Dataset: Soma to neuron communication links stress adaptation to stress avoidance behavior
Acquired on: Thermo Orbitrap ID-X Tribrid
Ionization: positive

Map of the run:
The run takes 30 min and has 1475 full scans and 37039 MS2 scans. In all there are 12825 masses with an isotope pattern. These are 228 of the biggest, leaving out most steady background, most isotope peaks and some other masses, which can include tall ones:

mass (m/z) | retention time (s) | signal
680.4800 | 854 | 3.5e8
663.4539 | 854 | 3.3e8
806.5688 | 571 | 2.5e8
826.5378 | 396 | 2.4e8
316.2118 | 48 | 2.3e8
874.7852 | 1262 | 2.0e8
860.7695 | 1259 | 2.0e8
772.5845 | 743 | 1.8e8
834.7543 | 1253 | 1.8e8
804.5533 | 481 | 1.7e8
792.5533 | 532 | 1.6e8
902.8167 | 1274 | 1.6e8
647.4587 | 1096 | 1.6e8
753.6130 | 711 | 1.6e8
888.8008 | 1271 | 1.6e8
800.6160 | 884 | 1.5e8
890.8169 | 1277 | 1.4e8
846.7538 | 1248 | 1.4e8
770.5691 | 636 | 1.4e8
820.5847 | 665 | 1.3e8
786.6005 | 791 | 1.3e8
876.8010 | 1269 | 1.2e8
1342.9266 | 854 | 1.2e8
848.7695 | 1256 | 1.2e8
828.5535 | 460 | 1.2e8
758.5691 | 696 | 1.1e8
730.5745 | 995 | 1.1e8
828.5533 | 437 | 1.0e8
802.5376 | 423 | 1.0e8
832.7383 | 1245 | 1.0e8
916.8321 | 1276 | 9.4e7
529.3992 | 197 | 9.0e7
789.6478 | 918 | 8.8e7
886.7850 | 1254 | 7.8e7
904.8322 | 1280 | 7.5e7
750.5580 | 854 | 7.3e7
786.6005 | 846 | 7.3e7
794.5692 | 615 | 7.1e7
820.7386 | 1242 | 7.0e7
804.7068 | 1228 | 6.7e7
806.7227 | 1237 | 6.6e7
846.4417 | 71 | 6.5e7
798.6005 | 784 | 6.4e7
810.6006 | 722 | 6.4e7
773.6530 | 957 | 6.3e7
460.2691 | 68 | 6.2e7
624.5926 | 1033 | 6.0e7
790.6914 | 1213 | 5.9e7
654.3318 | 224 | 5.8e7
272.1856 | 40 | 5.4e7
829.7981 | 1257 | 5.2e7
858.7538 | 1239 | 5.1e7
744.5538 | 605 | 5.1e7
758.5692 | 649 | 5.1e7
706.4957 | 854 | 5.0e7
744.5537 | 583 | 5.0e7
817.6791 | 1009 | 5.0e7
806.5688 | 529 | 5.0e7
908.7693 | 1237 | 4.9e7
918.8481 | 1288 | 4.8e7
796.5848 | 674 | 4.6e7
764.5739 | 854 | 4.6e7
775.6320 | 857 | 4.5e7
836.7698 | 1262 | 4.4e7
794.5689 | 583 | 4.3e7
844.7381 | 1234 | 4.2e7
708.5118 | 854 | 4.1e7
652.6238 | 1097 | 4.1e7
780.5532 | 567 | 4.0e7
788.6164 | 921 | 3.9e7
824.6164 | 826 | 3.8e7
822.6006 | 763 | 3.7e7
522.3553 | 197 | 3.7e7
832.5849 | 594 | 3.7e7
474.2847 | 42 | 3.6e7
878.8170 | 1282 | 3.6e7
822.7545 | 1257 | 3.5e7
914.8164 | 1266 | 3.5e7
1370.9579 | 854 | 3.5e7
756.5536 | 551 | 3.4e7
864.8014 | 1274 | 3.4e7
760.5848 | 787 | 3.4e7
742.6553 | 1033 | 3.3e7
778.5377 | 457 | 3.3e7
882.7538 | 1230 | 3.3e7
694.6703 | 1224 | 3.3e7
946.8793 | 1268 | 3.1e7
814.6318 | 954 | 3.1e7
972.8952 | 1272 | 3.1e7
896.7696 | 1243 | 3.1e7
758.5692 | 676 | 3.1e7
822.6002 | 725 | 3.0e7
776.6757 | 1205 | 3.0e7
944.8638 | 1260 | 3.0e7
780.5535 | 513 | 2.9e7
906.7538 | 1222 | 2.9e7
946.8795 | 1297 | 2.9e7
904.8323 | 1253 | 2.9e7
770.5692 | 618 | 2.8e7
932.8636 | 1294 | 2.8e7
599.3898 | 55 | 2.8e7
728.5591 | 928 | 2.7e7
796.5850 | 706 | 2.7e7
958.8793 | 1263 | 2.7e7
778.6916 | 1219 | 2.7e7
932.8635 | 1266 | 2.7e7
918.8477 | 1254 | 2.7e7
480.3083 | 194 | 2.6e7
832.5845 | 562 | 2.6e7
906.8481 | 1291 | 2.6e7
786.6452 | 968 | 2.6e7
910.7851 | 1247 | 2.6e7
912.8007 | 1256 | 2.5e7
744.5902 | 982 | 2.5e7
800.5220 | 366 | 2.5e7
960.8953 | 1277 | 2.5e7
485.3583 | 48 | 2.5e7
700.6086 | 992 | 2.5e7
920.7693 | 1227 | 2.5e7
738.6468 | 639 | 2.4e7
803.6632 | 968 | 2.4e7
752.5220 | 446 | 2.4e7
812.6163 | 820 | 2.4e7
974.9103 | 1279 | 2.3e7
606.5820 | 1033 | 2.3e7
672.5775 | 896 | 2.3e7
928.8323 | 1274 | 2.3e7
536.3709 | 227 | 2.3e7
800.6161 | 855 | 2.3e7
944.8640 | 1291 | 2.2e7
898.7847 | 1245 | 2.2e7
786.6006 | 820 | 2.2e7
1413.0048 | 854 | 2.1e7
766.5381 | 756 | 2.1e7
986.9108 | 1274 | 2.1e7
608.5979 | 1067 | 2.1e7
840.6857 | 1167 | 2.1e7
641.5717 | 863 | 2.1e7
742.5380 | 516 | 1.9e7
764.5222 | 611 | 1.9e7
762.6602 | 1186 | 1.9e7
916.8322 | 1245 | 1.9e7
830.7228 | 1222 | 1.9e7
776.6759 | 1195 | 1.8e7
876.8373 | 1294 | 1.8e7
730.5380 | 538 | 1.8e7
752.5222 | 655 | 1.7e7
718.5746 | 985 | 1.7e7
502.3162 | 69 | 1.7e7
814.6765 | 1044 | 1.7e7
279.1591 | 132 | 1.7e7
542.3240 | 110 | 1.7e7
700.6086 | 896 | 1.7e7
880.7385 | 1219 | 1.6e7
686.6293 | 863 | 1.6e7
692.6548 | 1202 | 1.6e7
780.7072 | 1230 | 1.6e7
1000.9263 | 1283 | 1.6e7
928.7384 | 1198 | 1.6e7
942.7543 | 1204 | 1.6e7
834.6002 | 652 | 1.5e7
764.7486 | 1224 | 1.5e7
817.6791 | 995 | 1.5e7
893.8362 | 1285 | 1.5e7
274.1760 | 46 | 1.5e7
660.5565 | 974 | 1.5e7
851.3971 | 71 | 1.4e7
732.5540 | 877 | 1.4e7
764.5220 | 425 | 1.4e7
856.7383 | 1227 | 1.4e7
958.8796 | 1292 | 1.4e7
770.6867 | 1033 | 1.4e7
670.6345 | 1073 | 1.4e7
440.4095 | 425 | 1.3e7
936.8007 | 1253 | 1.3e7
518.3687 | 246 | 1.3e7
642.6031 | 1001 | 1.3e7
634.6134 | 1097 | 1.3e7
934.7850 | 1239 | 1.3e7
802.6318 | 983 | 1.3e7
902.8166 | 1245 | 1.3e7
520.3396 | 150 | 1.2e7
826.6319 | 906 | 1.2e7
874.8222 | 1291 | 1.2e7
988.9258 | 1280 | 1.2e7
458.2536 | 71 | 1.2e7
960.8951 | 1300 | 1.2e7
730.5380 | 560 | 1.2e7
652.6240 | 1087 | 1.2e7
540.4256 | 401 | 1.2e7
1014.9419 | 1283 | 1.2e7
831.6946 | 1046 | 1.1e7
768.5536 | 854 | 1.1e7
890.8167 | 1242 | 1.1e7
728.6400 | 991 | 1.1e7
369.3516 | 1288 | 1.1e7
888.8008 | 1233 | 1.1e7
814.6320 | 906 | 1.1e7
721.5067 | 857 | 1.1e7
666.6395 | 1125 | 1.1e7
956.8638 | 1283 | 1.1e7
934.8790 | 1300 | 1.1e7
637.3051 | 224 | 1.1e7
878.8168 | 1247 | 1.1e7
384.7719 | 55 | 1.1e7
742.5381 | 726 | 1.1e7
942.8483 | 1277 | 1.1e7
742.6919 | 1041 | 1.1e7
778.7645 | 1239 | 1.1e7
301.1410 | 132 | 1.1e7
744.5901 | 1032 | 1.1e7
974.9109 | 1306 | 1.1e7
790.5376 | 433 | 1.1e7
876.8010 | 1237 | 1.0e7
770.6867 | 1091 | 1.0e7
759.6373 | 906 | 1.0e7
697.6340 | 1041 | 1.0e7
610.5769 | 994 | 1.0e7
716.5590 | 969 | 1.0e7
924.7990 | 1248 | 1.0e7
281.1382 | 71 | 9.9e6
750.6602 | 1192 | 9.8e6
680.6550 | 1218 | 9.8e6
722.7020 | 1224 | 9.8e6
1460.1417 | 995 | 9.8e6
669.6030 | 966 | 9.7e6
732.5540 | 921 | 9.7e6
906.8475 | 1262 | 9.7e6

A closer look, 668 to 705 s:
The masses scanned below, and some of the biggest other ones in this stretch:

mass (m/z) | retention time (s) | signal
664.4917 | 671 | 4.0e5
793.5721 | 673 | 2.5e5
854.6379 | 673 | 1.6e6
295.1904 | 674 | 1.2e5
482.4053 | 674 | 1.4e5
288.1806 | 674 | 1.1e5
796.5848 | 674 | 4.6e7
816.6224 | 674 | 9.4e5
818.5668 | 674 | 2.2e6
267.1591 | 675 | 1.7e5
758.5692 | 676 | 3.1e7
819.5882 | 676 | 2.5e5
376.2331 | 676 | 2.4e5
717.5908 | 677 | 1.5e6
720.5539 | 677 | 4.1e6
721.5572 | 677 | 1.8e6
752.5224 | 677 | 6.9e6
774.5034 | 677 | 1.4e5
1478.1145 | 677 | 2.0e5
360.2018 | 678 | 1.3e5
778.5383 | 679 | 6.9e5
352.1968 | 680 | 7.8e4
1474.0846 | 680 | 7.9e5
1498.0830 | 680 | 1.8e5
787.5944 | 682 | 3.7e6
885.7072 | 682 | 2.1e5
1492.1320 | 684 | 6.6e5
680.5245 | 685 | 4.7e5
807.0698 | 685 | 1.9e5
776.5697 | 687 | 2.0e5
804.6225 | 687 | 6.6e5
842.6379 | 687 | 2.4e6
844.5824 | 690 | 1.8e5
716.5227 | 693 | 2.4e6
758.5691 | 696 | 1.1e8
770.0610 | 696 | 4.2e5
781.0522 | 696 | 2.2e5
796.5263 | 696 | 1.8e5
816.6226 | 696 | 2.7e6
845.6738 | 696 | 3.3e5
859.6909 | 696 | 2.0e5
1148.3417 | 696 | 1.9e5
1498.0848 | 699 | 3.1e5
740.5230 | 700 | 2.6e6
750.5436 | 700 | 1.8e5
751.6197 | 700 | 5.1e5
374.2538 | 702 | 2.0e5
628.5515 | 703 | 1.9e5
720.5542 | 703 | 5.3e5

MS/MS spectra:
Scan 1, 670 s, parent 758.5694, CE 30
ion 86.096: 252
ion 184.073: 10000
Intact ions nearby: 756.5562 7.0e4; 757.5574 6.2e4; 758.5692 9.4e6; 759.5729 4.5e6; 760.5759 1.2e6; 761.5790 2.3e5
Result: Lipid PC 34:2 (C42H80NO8P, [M+H]+); chains and positions are not fixed. Estimated probability 0.99.
Annotated peaks:
m/z 184.073 C5H15NO4P+

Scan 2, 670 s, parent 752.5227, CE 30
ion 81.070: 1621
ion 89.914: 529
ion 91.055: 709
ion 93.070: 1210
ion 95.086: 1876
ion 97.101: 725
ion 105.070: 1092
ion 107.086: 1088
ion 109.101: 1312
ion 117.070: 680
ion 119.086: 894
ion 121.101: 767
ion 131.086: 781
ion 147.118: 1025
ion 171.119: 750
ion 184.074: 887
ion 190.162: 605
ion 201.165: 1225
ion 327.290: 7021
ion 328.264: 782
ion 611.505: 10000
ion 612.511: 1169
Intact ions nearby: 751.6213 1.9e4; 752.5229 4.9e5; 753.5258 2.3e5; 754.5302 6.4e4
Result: Composition C42H75NO8P+; not identified further. Estimated probability 1.00. Likely class: Glycerophospholipids.
Annotated peaks:
m/z 81.070 C6H9+
m/z 91.055 C7H7+
m/z 93.070 C7H9+
m/z 95.086 C7H11+
m/z 97.101 C7H13+
m/z 105.070 C8H9+
m/z 107.086 C8H11+
m/z 109.101 C8H13+
m/z 117.070 C9H9+
m/z 119.086 C9H11+
m/z 121.101 C9H13+
m/z 131.086 C10H11+
m/z 184.074 C5H15NO4P+
m/z 328.264 C22H34NO+
m/z 612.511 C36H71NO4P+

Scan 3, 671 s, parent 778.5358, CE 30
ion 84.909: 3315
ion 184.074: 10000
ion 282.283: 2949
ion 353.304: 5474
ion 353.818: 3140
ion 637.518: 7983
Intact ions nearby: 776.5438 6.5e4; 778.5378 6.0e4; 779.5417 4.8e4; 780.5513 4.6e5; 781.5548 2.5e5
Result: Composition C44H77NO8P+; not identified further. Estimated probability 1.00. Likely class: Glycerophospholipids.
Annotated peaks:
m/z 184.074 C5H15NO4P+
m/z 353.304 C22H41O3+
m/z 637.518 C42H69O4+

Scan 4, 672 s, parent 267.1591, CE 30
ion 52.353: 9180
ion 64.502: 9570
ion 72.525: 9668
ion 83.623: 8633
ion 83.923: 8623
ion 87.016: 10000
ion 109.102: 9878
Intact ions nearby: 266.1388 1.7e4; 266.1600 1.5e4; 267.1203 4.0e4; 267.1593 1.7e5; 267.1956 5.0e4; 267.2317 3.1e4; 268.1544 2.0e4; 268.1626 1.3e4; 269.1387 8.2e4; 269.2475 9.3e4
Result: Tentative composition C15H23O4+. A better scan would help confirm this. Some main peaks are unassigned, so the spectrum may be mixed.

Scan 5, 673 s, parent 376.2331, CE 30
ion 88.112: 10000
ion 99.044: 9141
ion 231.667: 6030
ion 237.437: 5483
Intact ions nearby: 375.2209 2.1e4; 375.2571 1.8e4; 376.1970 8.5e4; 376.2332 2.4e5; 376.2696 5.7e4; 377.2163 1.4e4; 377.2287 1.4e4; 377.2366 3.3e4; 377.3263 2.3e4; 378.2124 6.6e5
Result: Tentative composition C18H34NO7+. A better scan would help confirm this. Estimated probability 0.89.
Annotated peaks:
m/z 88.112 C5H14N+
m/z 99.044 C5H7O2+

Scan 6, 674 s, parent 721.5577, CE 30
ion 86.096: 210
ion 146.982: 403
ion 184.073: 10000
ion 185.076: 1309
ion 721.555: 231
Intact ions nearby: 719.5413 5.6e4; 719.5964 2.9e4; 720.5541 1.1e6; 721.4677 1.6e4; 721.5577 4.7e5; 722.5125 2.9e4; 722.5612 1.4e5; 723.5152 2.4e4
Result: Lipid PC 31:0 (C39H78NO8P, [M+H]+); chains and positions are not fixed. The selected precursor is its M+1 isotope peak. Estimated probability 0.92.

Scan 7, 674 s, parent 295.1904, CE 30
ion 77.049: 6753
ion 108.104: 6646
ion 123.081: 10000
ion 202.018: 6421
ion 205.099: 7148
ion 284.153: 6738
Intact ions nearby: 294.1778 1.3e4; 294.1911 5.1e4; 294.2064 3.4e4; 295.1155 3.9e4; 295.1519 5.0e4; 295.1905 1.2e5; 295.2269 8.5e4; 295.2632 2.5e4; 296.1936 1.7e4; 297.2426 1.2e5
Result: Tentative composition C17H27O4+. A better scan would help confirm this. Some main peaks are unassigned, so the spectrum may be mixed. The spectrum may be mixed.

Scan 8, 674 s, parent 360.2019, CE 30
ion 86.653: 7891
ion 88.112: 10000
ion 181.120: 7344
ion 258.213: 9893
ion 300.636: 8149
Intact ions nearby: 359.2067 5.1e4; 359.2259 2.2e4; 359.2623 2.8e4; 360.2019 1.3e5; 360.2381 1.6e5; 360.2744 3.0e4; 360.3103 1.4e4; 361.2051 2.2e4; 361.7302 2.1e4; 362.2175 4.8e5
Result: Tentative composition C17H30NO7+. Another ion of the same compound would help confirm this. Some main peaks are unassigned, so the spectrum may be mixed. The spectrum may be mixed.

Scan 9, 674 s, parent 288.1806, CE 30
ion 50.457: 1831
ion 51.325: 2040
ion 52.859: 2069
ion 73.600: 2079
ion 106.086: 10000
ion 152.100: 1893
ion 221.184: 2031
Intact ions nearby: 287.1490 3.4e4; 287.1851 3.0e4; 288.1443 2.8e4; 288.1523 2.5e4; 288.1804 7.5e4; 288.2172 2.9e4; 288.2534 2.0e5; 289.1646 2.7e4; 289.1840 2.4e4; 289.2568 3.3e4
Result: Tentative composition C14H26NO5+. Some main peaks are unassigned, so the spectrum may be mixed. The spectrum may be mixed.

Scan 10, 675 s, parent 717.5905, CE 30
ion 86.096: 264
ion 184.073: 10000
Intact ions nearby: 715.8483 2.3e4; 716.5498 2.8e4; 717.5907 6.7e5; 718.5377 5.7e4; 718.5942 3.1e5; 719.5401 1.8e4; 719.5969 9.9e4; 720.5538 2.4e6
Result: Lipid SM 35:1;O2 (C40H81N2O6P, [M+H]+); chains and positions are not fixed. Estimated probability 0.96.
Annotated peaks:
m/z 184.073 C5H15NO4P+

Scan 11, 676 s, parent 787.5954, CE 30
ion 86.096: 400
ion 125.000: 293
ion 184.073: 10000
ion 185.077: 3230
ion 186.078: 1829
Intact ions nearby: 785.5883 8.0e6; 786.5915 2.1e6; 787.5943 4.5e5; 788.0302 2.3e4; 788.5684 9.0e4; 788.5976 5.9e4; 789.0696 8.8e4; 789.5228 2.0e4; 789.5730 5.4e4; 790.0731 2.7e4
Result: Composition C43H84N2O8P+; not identified further. Another ion of the same compound would help confirm this. Estimated probability 0.94.
Annotated peaks:
m/z 86.096 C5H12N+
m/z 184.073 C5H15NO4P+

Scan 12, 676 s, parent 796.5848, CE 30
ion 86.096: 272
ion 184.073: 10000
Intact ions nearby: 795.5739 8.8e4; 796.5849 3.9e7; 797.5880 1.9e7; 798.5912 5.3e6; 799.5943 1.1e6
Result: C45H83NO8P+; most likely C45H82NO8P as [M+H]+. No structure assigned. Estimated probability 0.89. Likely class: Glycerophospholipids.
Annotated peaks:
m/z 184.073 C5H15NO4P+

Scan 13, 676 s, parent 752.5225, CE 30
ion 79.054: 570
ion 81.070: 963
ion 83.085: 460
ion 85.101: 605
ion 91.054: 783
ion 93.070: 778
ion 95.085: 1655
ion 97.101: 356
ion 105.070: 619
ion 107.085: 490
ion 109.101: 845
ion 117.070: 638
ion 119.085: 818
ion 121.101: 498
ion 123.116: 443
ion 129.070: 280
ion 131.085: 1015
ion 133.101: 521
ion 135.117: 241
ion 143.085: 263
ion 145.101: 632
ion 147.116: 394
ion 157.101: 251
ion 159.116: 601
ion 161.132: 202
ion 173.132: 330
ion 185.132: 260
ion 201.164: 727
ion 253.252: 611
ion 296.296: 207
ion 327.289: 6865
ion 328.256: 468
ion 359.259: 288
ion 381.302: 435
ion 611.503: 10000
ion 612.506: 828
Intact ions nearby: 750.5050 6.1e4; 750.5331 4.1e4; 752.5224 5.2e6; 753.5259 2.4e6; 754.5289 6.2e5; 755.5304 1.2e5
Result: Lipid: PE 37:5 (C42H74NO8P, [M+H]+). Sum composition; the individual chains are not resolved.
Annotated peaks:
m/z 79.054 C6H7+
m/z 81.070 C6H9+
m/z 83.085 C6H11+
m/z 85.101 C6H13+
m/z 91.054 C7H7+
m/z 93.070 C7H9+
m/z 95.085 C7H11+
m/z 105.070 C8H9+
m/z 107.085 C8H11+
m/z 109.101 C8H13+
m/z 117.070 C9H9+
m/z 119.085 C9H11+
m/z 121.101 C9H13+
m/z 123.116 C9H15+
m/z 131.085 C10H11+
m/z 133.101 C10H13+
m/z 145.101 C11H13+
m/z 159.116 C12H15+
m/z 201.164 C15H21+
m/z 253.252 C17H33O+
m/z 327.289 C20H39O3+
m/z 611.503 C40H67O4+

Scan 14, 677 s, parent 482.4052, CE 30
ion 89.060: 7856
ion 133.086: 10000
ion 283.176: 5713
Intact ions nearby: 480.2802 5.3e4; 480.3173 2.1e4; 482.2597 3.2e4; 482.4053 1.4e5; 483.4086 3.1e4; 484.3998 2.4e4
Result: C25H56NO7+; most likely C25H52O7 as [M+NH4]+. No structure assigned. Estimated probability 0.98. Likely class: Organooxygen compounds.

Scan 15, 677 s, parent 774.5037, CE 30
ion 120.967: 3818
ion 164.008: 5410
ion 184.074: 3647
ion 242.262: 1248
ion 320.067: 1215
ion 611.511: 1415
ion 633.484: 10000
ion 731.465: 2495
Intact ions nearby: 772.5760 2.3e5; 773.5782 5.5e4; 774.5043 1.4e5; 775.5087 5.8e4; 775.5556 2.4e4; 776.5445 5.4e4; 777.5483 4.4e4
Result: Appears at about the same time as scan 13, and the two masses fit one molecule, C42H74NO8P, as [M+H]+ there and [M+Na]+ here. So this ion is probably C42H74NNaO8P+.
Annotated peaks:
m/z 164.008 C2H8NNaO4P+
m/z 633.484 C40H66NaO4+

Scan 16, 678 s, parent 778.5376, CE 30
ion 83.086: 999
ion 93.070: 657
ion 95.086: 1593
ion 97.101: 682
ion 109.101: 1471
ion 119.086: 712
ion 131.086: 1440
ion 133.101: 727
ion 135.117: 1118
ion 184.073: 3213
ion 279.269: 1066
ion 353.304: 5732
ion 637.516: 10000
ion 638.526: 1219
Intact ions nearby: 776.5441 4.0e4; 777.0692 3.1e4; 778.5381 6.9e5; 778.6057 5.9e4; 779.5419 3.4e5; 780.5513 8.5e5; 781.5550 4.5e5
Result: Composition C44H77NO8P+; not identified further. Estimated probability 1.00. Likely class: Glycerophospholipids.
Annotated peaks:
m/z 83.086 C6H11+
m/z 93.070 C7H9+
m/z 95.086 C7H11+
m/z 97.101 C7H13+
m/z 109.101 C8H13+
m/z 119.086 C9H11+
m/z 131.086 C10H11+
m/z 133.101 C10H13+
m/z 135.117 C10H15+
m/z 184.073 C5H15NO4P+
m/z 353.304 C22H41O3+
m/z 638.526 C38H73NO4P+

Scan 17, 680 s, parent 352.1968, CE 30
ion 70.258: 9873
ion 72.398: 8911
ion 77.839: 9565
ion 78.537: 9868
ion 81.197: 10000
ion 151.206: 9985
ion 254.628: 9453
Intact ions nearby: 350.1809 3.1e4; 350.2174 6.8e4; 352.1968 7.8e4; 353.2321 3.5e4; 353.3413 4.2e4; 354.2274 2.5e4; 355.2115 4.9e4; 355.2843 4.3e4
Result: Tentative composition C15H30NO8+. Another ion of the same compound would help confirm this. Some main peaks are unassigned, so the spectrum may be mixed.

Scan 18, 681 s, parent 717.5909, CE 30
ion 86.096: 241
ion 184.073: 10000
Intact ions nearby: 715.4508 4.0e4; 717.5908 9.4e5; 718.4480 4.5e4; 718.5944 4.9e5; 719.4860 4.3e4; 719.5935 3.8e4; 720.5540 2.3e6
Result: Lipid SM 35:1;O2 (C40H81N2O6P, [M+H]+); chains and positions are not fixed. Estimated probability 0.96.
Annotated peaks:
m/z 184.073 C5H15NO4P+

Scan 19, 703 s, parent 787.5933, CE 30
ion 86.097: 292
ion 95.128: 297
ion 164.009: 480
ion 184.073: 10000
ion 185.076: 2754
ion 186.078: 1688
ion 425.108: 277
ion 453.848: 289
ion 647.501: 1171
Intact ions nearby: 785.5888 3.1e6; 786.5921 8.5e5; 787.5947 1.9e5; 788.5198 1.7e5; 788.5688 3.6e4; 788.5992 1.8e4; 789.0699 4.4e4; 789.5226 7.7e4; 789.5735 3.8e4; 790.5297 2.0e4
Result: Tentative composition C43H84N2O8P+. Another ion of the same compound would help confirm this. Estimated probability 0.78.
Annotated peaks:
m/z 184.073 C5H15NO4P+
m/z 647.501 C36H72O7P+

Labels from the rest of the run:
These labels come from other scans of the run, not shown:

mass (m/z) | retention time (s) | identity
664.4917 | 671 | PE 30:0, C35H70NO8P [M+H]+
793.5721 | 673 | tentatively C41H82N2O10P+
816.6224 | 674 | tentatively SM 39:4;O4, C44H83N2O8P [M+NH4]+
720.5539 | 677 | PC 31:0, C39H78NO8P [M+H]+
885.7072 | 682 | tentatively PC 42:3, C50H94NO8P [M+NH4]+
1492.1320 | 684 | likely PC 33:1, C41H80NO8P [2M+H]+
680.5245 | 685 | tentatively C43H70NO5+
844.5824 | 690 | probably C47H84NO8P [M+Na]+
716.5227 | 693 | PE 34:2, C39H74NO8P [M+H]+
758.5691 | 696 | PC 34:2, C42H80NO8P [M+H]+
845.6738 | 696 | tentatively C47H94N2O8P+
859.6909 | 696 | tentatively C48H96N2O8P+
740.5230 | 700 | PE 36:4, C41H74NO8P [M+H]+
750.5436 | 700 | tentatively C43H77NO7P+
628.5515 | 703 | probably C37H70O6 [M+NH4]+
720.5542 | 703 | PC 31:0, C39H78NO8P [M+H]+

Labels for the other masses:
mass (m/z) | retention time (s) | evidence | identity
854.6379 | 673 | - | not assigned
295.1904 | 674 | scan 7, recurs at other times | tentatively C17H27O4+ (the spectrum may be mixed) (perhaps background, or a peak's tail)
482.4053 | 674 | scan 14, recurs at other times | probably C25H52O7 [M+NH4]+ (perhaps background, or a peak's tail)
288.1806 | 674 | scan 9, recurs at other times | tentatively C14H26NO5+ (the spectrum may be mixed) (perhaps background, or a peak's tail)
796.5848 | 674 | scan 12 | probably C45H82NO8P [M+H]+
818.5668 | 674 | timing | probably [M+Na]+ of the molecule that gives 796.5848 (C45H82NO8P)
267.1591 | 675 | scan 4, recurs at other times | tentatively C15H23O4+ (the spectrum may be mixed) (perhaps background, or a peak's tail)
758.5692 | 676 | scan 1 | PC 34:2, C42H80NO8P [M+H]+
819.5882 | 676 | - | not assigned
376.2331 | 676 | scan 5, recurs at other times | tentatively C18H34NO7+ (perhaps background, or a peak's tail)
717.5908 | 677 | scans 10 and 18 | SM 35:1;O2, C40H81N2O6P [M+H]+
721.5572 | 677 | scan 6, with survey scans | probably an isotope peak of 720.5539
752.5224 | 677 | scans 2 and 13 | PE 37:5, C42H74NO8P [M+H]+
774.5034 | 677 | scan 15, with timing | probably [M+Na]+ of the molecule that gives 752.5224 (PE 37:5)
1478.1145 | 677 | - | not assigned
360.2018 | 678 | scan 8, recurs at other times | tentatively C17H30NO7+ (the spectrum may be mixed) (perhaps background, or a peak's tail)
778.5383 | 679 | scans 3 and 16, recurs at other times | C44H77NO8P+ (perhaps background, or a peak's tail)
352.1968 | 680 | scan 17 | tentatively C15H30NO8+ (the spectrum may be mixed)
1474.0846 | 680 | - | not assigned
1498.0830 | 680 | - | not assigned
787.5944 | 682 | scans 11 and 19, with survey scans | probably an isotope peak of 784.5847, and not the ion that its scan alone suggests
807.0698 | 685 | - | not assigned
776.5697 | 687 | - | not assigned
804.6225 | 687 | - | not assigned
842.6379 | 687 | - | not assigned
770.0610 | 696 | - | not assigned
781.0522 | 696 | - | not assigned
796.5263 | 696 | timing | probably [M+K]+ of the molecule that gives 758.5691 (PC 34:2)
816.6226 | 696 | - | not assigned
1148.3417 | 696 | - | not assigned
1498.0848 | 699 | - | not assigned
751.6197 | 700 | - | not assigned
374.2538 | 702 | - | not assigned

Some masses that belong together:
- At 674 s, 2 masses probably come from one molecule, C45H82NO8P: 796.5848 [M+H]+ and 818.5668 [M+Na]+.
- At 677 s, 2 masses probably come from one molecule, PE 37:5 (C42H74NO8P): 752.5224 [M+H]+ and 774.5034 [M+Na]+.
- At 696 s, 2 masses probably come from one molecule, PC 34:2 (C42H80NO8P): 758.5691 [M+H]+ and 796.5263 [M+K]+.